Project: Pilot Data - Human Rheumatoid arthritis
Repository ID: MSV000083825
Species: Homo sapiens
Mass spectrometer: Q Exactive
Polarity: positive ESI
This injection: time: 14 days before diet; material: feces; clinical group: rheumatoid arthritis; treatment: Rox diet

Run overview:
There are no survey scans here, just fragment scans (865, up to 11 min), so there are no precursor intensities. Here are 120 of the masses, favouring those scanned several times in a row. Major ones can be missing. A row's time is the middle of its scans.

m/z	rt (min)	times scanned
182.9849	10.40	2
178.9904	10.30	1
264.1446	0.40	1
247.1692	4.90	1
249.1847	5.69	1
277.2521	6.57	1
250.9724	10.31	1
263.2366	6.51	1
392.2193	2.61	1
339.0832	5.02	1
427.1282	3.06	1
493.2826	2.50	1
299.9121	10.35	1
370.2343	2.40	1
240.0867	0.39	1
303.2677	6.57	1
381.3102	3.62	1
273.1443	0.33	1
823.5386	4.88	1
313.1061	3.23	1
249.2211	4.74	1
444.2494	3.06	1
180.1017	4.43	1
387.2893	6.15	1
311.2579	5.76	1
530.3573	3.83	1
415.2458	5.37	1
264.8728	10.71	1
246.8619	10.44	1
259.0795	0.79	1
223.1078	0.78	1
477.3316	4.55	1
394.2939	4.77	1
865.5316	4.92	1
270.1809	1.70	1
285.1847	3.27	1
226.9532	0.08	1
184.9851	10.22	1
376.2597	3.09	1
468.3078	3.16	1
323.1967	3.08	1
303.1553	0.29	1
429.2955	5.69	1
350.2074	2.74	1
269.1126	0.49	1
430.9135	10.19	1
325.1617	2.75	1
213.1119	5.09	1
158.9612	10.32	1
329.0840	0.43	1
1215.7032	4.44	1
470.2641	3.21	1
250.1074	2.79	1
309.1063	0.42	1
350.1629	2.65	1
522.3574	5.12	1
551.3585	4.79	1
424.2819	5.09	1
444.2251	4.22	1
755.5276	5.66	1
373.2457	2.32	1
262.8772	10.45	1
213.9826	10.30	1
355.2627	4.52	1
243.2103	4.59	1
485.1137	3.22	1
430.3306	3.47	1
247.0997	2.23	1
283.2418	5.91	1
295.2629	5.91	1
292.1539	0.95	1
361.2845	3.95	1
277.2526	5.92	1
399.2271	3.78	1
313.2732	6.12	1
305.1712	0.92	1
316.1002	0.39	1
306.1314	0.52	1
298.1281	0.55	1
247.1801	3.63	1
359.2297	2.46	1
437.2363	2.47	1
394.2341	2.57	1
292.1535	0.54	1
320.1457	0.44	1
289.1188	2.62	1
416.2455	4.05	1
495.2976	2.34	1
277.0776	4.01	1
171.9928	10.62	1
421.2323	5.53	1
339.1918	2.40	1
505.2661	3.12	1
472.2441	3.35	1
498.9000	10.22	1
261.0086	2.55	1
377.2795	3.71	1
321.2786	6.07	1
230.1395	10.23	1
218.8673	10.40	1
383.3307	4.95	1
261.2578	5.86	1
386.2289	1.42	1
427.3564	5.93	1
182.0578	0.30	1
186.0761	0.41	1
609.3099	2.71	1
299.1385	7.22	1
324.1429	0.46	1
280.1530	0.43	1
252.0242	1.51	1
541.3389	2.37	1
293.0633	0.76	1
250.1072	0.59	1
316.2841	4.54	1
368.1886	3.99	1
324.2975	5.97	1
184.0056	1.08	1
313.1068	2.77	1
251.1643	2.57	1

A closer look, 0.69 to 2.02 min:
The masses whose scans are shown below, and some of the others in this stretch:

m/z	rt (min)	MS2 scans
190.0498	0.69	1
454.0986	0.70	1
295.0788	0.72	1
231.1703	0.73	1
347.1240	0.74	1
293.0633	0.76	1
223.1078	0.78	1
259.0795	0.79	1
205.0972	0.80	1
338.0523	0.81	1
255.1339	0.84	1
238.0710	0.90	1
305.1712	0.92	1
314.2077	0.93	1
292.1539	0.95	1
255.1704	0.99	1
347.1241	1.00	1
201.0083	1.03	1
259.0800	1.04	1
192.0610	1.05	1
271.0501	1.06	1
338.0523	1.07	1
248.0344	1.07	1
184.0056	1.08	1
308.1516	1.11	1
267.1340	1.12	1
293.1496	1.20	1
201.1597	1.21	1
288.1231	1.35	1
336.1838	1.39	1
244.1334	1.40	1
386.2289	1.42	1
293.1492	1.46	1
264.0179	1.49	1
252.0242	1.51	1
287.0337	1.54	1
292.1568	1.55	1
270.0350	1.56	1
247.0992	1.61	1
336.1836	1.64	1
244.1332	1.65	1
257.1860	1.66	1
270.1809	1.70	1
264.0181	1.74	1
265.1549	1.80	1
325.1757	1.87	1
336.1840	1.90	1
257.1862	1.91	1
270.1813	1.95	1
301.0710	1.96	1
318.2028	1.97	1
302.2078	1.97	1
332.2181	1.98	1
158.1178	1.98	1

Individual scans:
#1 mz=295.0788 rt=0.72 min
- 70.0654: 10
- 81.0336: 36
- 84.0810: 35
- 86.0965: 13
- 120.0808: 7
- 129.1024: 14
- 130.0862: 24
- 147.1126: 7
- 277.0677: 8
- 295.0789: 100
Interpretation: Precursor loses H2O to 277.0677. Small ions: 147.1126 C6H15N2O2+, 130.0862 C6H12NO2+, 129.1024 C6H13N2O+, 120.0808 C8H10N+, 86.0965 C5H12N+, 84.0810 C5H10N+, 81.0336 C5H5O+, 70.0654 C4H8N+. Formula candidates: C10H19N2O4S2+ 0.35. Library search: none.

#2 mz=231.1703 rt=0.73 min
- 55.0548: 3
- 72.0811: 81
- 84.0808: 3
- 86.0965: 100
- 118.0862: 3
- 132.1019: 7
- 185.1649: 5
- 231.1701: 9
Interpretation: [M+H]+ of C11H22N2O3; a weak lead is ValylIsoleucine, CCC(C)C(NC(=O)C(N)C(C)C)C(=O)O or something close to it. Class: Carboxylic acids and derivatives.
Assigned peaks:
- 231.1701 C11H23N2O3+ (precursor)
- 185.1649 C10H21N2O+
- 132.1019 C6H14NO2+
- 86.0965 C5H12N+
- 72.0811 C4H10N+

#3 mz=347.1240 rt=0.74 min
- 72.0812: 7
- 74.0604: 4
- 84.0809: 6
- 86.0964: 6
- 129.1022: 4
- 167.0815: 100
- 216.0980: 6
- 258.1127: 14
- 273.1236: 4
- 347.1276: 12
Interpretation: Ion C17H19N2O6+, likely [M+H]+ of C17H18N2O6; structure open.
Assigned peaks:
- 347.1276 C17H19N2O6+ (precursor)
- 258.1127 C15H16NO3+
- 167.0815 C8H11N2O2+
- 86.0964 C5H12N+
- 84.0809 C5H10N+
- 74.0604 C3H8NO+
- 72.0812 C4H10N+

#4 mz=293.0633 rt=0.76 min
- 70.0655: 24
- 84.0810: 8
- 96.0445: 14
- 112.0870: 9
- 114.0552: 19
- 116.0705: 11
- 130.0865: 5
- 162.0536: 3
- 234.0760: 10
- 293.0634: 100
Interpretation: Small ions: 130.0865 C6H12NO2+, 116.0705 C5H10NO2+, 114.0552 C5H8NO2+, 112.0870 C5H10N3+, 96.0445 C5H6NO+, 84.0810 C5H10N+, 70.0655 C4H8N+. No confident formula. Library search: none.

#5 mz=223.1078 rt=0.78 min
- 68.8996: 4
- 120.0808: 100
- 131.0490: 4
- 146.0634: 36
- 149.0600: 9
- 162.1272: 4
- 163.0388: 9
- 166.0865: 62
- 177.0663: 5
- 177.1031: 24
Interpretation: [M+H]+ of C11H14N2O3: Glycyl-phenylalanine, NCC(=O)NC(Cc1ccccc1)C(=O)O, or an isomer much like it. Class: Carboxylic acids and derivatives.
Assigned peaks:
- 177.1031 C10H13N2O+
- 177.0663 C9H9N2O2+
- 166.0865 C9H12NO2+
- 163.0388 C9H7O3+
- 149.0600 C9H9O2+
- 120.0808 C8H10N+

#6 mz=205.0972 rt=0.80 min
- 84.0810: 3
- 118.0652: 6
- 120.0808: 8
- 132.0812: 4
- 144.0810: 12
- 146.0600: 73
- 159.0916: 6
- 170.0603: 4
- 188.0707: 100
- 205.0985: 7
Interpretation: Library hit: Tryptophan; C11H12N2O2; [M+H]+; c1ccc2c(CC(N)C(=O)O)c[nH]c2c1. Ambiguous: O=C(O)CNCc1c[nH]c2ccccc12 fits too. Belongs to Indoles and derivatives.
Assigned peaks:
- 205.0985 C11H13N2O2+ (precursor)
- 188.0707 C11H10NO2+
- 170.0603 C11H8NO+
- 159.0916 C10H11N2+
- 146.0600 C9H8NO+
- 144.0810 C10H10N+
- 132.0812 C9H10N+
- 118.0652 C8H8N+

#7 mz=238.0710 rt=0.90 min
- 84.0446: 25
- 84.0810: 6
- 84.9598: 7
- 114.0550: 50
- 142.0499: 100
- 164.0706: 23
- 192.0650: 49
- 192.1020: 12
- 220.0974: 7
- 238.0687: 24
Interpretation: Tentatively O=C(CN1C(=O)CCC1C(=O)O)c1ccco1 (C11H11NO5, [M+H]+). Class: Carboxylic acids and derivatives.
Candidates for C11H11NO5 [M+H]+, with the chance of each:
- O=C(CN1C(=O)CCC1C(=O)O)c1ccco1, p=66%
- none of these, p=34%
Assigned peaks:
- 238.0687 C11H12NO5+ (precursor)
- 192.0650 C10H10NO3+
- 164.0706 C9H10NO2+
- 142.0499 C6H8NO3+
- 114.0550 C5H8NO2+
- 84.0446 C4H6NO+

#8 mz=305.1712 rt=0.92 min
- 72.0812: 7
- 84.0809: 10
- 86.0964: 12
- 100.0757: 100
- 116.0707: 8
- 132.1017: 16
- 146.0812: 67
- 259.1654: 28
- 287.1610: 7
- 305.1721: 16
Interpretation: Ion C13H25N2O6+, likely [M+H]+ of C13H24N2O6; structure open. Class: Carboxylic acids and derivatives.
Candidates for C13H24N2O6 [M+H]+, with the chance of each:
- CCC(C)C(NC(=O)C(NC(C)C(=O)O)C(C)O)C(=O)O (in silico), p=5%
- CCC(C)C(NC(=O)C(C)NC(C(=O)O)C(C)O)C(=O)O (in silico), p=5%
- none of these, p=90%
Assigned peaks:
- 305.1721 C13H25N2O6+ (precursor)
- 287.1610 C13H23N2O5+
- 259.1654 C12H23N2O4+
- 146.0812 C6H12NO3+
- 132.1017 C6H14NO2+
- 116.0707 C5H10NO2+
- 100.0757 C5H10NO+
- 86.0964 C5H12N+
- 84.0809 C5H10N+
- 72.0812 C4H10N+

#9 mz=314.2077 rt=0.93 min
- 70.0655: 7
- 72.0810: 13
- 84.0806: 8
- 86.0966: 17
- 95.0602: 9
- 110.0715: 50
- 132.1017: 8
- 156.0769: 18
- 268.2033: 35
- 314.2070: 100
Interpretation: Composition C15H28N3O4+; not identified further.
Assigned peaks:
- 314.2070 C15H28N3O4+ (precursor)
- 156.0769 C6H10N3O2+
- 132.1017 C6H14NO2+
- 110.0715 C5H8N3+
- 95.0602 C5H7N2+
- 86.0966 C5H12N+
- 84.0806 C5H10N+
- 72.0810 C4H10N+
- 70.0655 C4H8N+

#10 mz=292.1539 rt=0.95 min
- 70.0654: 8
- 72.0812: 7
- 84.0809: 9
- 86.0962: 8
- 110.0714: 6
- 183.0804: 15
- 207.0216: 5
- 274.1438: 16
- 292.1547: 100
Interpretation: Best ion formula, uncertain: C16H22NO4+.
Assigned peaks:
- 292.1547 C16H22NO4+ (precursor)
- 274.1438 C16H20NO3+
- 183.0804 C13H11O+
- 86.0962 C5H12N+
- 84.0809 C5H10N+
- 72.0812 C4H10N+
- 70.0654 C4H8N+

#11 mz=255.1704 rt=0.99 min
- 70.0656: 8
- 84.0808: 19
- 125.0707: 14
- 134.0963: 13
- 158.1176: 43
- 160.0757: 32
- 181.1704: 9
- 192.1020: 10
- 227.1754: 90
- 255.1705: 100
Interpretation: Best ion formula, uncertain: C13H23N2O3+. Class: Carboxylic acids and derivatives.
Assigned peaks:
- 255.1705 C13H23N2O3+ (precursor)
- 227.1754 C12H23N2O2+
- 192.1020 C11H14NO2+
- 181.1704 C11H21N2+
- 160.0757 C10H10NO+
- 158.1176 C8H16NO2+
- 134.0963 C9H12N+
- 125.0707 C6H9N2O+
- 84.0808 C5H10N+
- 70.0656 C4H8N+

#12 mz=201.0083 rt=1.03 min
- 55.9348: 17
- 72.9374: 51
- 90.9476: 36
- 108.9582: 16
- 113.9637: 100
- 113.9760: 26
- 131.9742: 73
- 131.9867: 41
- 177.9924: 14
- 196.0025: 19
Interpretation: Reads as inorganic or metal-containing ion.

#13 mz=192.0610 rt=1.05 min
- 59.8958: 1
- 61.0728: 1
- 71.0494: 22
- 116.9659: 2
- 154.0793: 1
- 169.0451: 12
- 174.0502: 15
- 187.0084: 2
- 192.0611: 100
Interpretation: Precursor loses H2O to 174.0502. No confident formula. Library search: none.

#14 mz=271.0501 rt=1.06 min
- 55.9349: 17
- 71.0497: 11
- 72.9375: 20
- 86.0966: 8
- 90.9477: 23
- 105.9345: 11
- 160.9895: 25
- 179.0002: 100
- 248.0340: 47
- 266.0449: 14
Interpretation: Likely iron adduct ion: FeC10H17NO4+.

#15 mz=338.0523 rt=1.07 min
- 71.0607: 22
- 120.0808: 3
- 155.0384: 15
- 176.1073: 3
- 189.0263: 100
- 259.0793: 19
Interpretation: famotidine, NC(N)=Nc1nc(CSCCC(N)=NS(N)(=O)=O)cs1; C8H15N7O2S3, [M+H]+. No standard was run. Class: Azoles.
Candidates for C8H15N7O2S3 [M+H]+, with the chance of each:
- famotidine, NC(N)=Nc1nc(CSCCC(N)=NS(N)(=O)=O)cs1, p=94%
- none of these, p=6%
Assigned peaks:
- 259.0793 C8H15N6S2+ (*N=C(N)CCSCc1csc(N=C(N)N)n1)
- 189.0263 C5H9N4S2+ (*SCc1csc(N=C(N)N)n1)
- 155.0384 C5H7N4S+ (*Cc1csc(N=C(N)N)n1)
- 71.0607 C3H7N2+

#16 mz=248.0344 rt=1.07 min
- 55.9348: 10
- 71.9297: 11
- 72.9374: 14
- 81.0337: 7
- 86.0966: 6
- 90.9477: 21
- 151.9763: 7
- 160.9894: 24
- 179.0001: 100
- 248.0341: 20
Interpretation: Likely iron adduct ion: FeC8H16O5+.

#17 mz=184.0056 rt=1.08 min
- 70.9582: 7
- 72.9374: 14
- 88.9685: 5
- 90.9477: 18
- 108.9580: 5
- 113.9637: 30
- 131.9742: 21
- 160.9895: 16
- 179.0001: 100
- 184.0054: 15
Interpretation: Reads as inorganic or metal-containing ion.

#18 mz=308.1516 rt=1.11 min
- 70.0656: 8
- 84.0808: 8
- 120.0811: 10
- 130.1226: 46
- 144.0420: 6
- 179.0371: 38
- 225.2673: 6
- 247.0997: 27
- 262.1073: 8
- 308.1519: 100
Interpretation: [M+H]+ of C16H22ClN3O: Cletoquine, CC(CCCNCCO)Nc1ccnc2cc(Cl)ccc12, or an isomer much like it. Class: Quinolines and derivatives.
Candidates for C16H22ClN3O [M+H]+, with the chance of each:
- Cletoquine, CC(CCCNCCO)Nc1ccnc2cc(Cl)ccc12, p=48%
- none of these, p=52%
Assigned peaks:
- 308.1519 C16H23ClN3O+ (precursor)
- 247.0997 C14H16ClN2+
- 179.0371 C9H8ClN2+
- 130.1226 C7H16NO+
- 120.0811 C8H10N+
- 84.0808 C5H10N+
- 70.0656 C4H8N+

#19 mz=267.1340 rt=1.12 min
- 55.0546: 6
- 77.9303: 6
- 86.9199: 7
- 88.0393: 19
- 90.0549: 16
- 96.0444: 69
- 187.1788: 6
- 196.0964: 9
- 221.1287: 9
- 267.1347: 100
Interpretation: Ion C13H19N2O4+; neutral C13H18N2O4, RDBE 6; structure open.
Assigned peaks:
- 267.1347 C13H19N2O4+ (precursor)
- 221.1287 C12H17N2O2+
- 196.0964 C10H14NO3+
- 96.0444 C5H6NO+
- 90.0549 C3H8NO2+
- 88.0393 C3H6NO2+
- 55.0546 C4H7+

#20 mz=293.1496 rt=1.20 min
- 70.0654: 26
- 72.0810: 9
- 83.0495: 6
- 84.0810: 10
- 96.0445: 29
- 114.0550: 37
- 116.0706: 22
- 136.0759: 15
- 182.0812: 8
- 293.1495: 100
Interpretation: Best ion formula, uncertain: C15H21N2O4+. This scan alone may not settle the call.
Assigned peaks:
- 293.1495 C15H21N2O4+ (precursor)
- 182.0812 C9H12NO3+
- 136.0759 C8H10NO+
- 116.0706 C5H10NO2+
- 114.0550 C5H8NO2+
- 96.0445 C5H6NO+
- 84.0810 C5H10N+
- 83.0495 C5H7O+
- 72.0810 C4H10N+
- 70.0654 C4H8N+

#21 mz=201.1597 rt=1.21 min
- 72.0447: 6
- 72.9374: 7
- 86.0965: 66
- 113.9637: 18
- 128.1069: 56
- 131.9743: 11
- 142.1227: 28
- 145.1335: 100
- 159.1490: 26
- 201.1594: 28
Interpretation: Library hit: CCC(=O)NCCCCCNC(C)=O; C10H20N2O2; [M+H]+.
Assigned peaks:
- 201.1594 C10H21N2O2+ (precursor)
- 159.1490 C8H19N2O+
- 145.1335 C7H17N2O+ (*NCCCCCNC(C)=O)
- 142.1227 C8H16NO+ (*CCCCCNC(=O)CC)
- 128.1069 C7H14NO+
- 86.0965 C5H12N+
- 72.0447 C3H6NO+

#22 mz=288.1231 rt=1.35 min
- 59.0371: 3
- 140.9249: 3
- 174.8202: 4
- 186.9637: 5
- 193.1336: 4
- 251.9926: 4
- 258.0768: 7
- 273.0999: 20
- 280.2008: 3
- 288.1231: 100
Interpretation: Best ion formula, uncertain: C16H18NO4+.
Assigned peaks:
- 288.1231 C16H18NO4+ (precursor)
- 273.0999 C15H15NO4+•
- 258.0768 C14H12NO4+

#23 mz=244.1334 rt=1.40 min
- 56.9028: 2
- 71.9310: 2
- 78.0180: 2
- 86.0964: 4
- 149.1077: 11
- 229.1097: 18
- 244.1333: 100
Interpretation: Small ions: 149.1077 C9H13N2+, 86.0964 C5H12N+. No confident formula. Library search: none.

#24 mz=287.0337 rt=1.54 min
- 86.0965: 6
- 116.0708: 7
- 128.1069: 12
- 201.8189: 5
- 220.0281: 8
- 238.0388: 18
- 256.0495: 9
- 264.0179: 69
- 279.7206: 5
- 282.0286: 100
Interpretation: Small ions: 86.0965 C5H12N+. No confident formula. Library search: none.

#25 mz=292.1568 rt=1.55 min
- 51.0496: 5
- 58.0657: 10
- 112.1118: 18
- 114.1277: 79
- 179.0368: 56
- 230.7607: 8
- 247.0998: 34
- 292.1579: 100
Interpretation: [M+H]+ of C16H22ClN3, probably Desethylchloroquine, CCNCCCC(C)Nc1ccnc2cc(Cl)ccc12. Class: Quinolines and derivatives.
Candidates for C16H22ClN3 [M+H]+, with the chance of each:
- Desethylchloroquine, CCNCCCC(C)Nc1ccnc2cc(Cl)ccc12, p=76%
- CC(CCCN(C)C)Nc1ccnc2cc(Cl)ccc12, p=3%
- none of these, p=21%
Assigned peaks:
- 292.1579 C16H23ClN3+ (precursor)
- 247.0998 C14H16ClN2+
- 179.0368 C9H8ClN2+ (*Nc1ccnc2cc(Cl)ccc12)
- 114.1277 C7H16N+ (*C(C)CCCNCC)
- 112.1118 C7H14N+
- 58.0657 C3H8N+

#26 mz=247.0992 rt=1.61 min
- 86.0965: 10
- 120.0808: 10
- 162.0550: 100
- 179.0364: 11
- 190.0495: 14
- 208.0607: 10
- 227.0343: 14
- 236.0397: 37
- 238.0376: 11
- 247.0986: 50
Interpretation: Precursor loses C5H8 to 179.0364. Small ions: 120.0808 C8H10N+. No confident formula. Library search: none.

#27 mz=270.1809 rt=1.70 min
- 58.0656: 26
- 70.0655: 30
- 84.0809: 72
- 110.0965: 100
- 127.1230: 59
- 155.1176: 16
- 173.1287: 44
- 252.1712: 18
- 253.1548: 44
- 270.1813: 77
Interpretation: Ion C13H24N3O3+, likely [M+H]+ of C13H23N3O3; structure open. Class: Carboxylic acids and derivatives.
Assigned peaks:
- 270.1813 C13H24N3O3+ (precursor)
- 253.1548 C13H21N2O3+
- 252.1712 C13H22N3O2+
- 173.1287 C8H17N2O2+
- 155.1176 C8H15N2O+
- 127.1230 C7H15N2+
- 110.0965 C7H12N+
- 84.0809 C5H10N+
- 70.0655 C4H8N+
- 58.0656 C3H8N+

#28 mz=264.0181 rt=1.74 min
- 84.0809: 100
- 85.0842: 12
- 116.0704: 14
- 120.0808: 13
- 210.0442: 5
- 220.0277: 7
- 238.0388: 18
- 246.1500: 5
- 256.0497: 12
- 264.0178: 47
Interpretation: Formula candidates: C8H10NO7S+ 0.13. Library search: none.

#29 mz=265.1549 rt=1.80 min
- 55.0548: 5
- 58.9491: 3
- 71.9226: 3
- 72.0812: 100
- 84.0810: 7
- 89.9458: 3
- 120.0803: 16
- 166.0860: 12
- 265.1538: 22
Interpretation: Likely Valylphenylalanine, CC(C)C(N)C(=O)NC(Cc1ccccc1)C(=O)O or a close isomer (C14H20N2O3, [M+H]+). Class: Carboxylic acids and derivatives.
Candidates for C14H20N2O3 [M+H]+, with the chance of each:
- Valylphenylalanine, CC(C)C(N)C(=O)NC(Cc1ccccc1)C(=O)O, p=38%
- none of these, p=62%
Assigned peaks:
- 265.1538 C14H21N2O3+ (precursor)
- 166.0860 C9H12NO2+
- 120.0803 C8H10N+
- 84.0810 C5H10N+
- 72.0812 C4H10N+
- 55.0548 C4H7+

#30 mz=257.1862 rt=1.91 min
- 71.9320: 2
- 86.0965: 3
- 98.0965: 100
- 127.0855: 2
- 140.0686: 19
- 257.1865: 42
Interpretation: Ion C13H25N2O3+, likely [M+H]+ of C13H24N2O3; structure open. Class: Carboxylic acids and derivatives.
Assigned peaks:
- 257.1865 C13H25N2O3+ (precursor)
- 98.0965 C6H12N+

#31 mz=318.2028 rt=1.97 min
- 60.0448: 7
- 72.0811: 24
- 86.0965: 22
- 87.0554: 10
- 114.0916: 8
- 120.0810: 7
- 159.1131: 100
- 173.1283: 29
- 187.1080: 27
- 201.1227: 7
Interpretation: Ion C14H28N3O5+, likely [M+H]+ of C14H27N3O5; structure open. Class: Carboxylic acids and derivatives.
Candidates for C14H27N3O5 [M+H]+, with the chance of each:
- Ser-Val-Ile, CCC(C)C(NC(=O)C(NC(=O)C(N)CO)C(C)C)C(=O)O, p=20%
- Ser-Val-Leu, CC(C)CC(NC(=O)C(NC(=O)C(N)CO)C(C)C)C(=O)O, p=15%
- Ser-Leu-Val, CC(C)CC(NC(=O)C(N)CO)C(=O)NC(C(=O)O)C(C)C, p=7%
- none of these, p=58%
Assigned peaks:
- 201.1227 C9H17N2O3+
- 187.1080 C8H15N2O3+
- 173.1283 C8H17N2O2+
- 159.1131 C7H15N2O2+
- 120.0810 C8H10N+
- 114.0916 C6H12NO+
- 87.0554 C3H7N2O+
- 86.0965 C5H12N+
- 72.0811 C4H10N+
- 60.0448 C2H6NO+

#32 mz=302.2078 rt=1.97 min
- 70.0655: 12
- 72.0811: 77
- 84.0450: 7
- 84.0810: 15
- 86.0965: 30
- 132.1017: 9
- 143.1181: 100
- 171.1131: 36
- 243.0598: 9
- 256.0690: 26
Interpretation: Ion C14H28N3O4+, likely [M+H]+ of C14H27N3O4; structure open.
Candidates for C14H27N3O4 [M+H]+, with the chance of each:
- Ala-Val-Ile, CCC(C)C(NC(=O)C(NC(=O)C(C)N)C(C)C)C(=O)O, p=17%
- Ala-Val-Leu, CC(C)CC(NC(=O)C(NC(=O)C(C)N)C(C)C)C(=O)O, p=12%
- none of these, p=71%
Assigned peaks:
- 171.1131 C8H15N2O2+
- 143.1181 C7H15N2O+
- 132.1017 C6H14NO2+
- 86.0965 C5H12N+
- 84.0810 C5H10N+
- 84.0450 C4H6NO+
- 72.0811 C4H10N+
- 70.0655 C4H8N+

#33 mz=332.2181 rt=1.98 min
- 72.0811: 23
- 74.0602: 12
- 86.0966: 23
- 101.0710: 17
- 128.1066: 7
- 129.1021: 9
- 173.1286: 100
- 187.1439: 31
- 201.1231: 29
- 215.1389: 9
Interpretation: Ion C15H30N3O5+, likely [M+H]+ of C15H29N3O5; structure open.
Candidates for C15H29N3O5 [M+H]+, with the chance of each:
- Thr-Val-Ile, CCC(C)C(NC(=O)C(NC(=O)C(N)C(C)O)C(C)C)C(=O)O, p=19%
- Thr-Val-Leu, CC(C)CC(NC(=O)C(NC(=O)C(N)C(C)O)C(C)C)C(=O)O, p=17%
- none of these, p=64%
Assigned peaks:
- 215.1389 C10H19N2O3+
- 201.1231 C9H17N2O3+
- 187.1439 C9H19N2O2+
- 173.1286 C8H17N2O2+
- 129.1021 C6H13N2O+
- 128.1066 C7H14NO+
- 101.0710 C4H9N2O+
- 86.0966 C5H12N+
- 74.0602 C3H8NO+
- 72.0811 C4H10N+

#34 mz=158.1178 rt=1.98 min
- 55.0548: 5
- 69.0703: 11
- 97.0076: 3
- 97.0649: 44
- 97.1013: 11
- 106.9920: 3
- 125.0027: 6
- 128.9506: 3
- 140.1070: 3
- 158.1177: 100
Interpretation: Composition C8H16NO2+; not identified further.
Assigned peaks:
- 158.1177 C8H16NO2+ (precursor)
- 140.1070 C8H14NO+
- 97.1013 C7H13+
- 97.0649 C6H9O+
- 69.0703 C5H9+
- 55.0548 C4H7+

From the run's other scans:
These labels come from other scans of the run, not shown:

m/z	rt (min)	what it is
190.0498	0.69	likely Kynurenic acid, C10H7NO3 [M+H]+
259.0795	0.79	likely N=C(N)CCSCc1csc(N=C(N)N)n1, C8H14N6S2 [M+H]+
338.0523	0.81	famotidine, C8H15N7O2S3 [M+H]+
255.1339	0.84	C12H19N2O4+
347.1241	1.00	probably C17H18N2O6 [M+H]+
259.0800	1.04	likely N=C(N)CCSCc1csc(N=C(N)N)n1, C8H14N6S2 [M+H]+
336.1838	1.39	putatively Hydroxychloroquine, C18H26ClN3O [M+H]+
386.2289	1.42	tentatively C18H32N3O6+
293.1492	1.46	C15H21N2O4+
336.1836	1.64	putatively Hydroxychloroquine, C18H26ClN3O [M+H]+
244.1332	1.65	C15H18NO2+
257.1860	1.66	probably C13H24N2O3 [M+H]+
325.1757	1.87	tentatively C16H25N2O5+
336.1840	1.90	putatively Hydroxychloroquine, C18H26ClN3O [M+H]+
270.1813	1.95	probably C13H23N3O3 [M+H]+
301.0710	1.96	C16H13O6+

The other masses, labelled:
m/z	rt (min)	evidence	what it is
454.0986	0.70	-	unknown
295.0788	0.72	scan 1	unknown
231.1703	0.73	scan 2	tentatively ValylIsoleucine or an isomer, C11H22N2O3 [M+H]+
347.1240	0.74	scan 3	probably C17H18N2O6 [M+H]+
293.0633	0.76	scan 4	unknown
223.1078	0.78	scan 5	Glycyl-phenylalanine or an isomer, C11H14N2O3 [M+H]+
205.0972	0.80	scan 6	putatively Tryptophan or an isomer, C11H12N2O2 [M+H]+
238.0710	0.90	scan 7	tentatively O=C(CN1C(=O)CCC1C(=O)O)c1ccco1, C11H11NO5 [M+H]+
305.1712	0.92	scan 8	probably C13H24N2O6 [M+H]+
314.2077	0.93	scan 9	C15H28N3O4+
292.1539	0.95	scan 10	tentatively C16H22NO4+
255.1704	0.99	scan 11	tentatively C13H23N2O3+
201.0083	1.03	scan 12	probably an inorganic or metal-containing ion
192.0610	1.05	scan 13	unknown
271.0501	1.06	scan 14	probably an iron adduct ion
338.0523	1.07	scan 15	famotidine, C8H15N7O2S3 [M+H]+
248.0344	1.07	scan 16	probably an iron adduct ion
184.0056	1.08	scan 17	probably an inorganic or metal-containing ion
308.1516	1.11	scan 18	Cletoquine or an isomer, C16H22ClN3O [M+H]+
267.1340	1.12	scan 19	C13H19N2O4+
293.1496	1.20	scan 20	tentatively C15H21N2O4+
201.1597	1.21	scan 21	putatively CCC(=O)NCCCCCNC(C)=O, C10H20N2O2 [M+H]+
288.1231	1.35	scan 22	tentatively C16H18NO4+
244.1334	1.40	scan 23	unknown
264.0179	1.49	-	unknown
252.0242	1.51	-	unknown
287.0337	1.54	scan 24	unknown
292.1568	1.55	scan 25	likely Desethylchloroquine, C16H22ClN3 [M+H]+
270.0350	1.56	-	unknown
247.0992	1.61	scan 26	unknown
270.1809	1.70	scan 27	probably C13H23N3O3 [M+H]+
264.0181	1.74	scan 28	unknown
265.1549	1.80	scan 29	likely Valylphenylalanine or an isomer, C14H20N2O3 [M+H]+
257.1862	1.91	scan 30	probably C13H24N2O3 [M+H]+
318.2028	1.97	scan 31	probably C14H27N3O5 [M+H]+
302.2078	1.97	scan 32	probably C14H27N3O4 [M+H]+
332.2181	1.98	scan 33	probably C15H29N3O5 [M+H]+
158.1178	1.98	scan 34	C8H16NO2+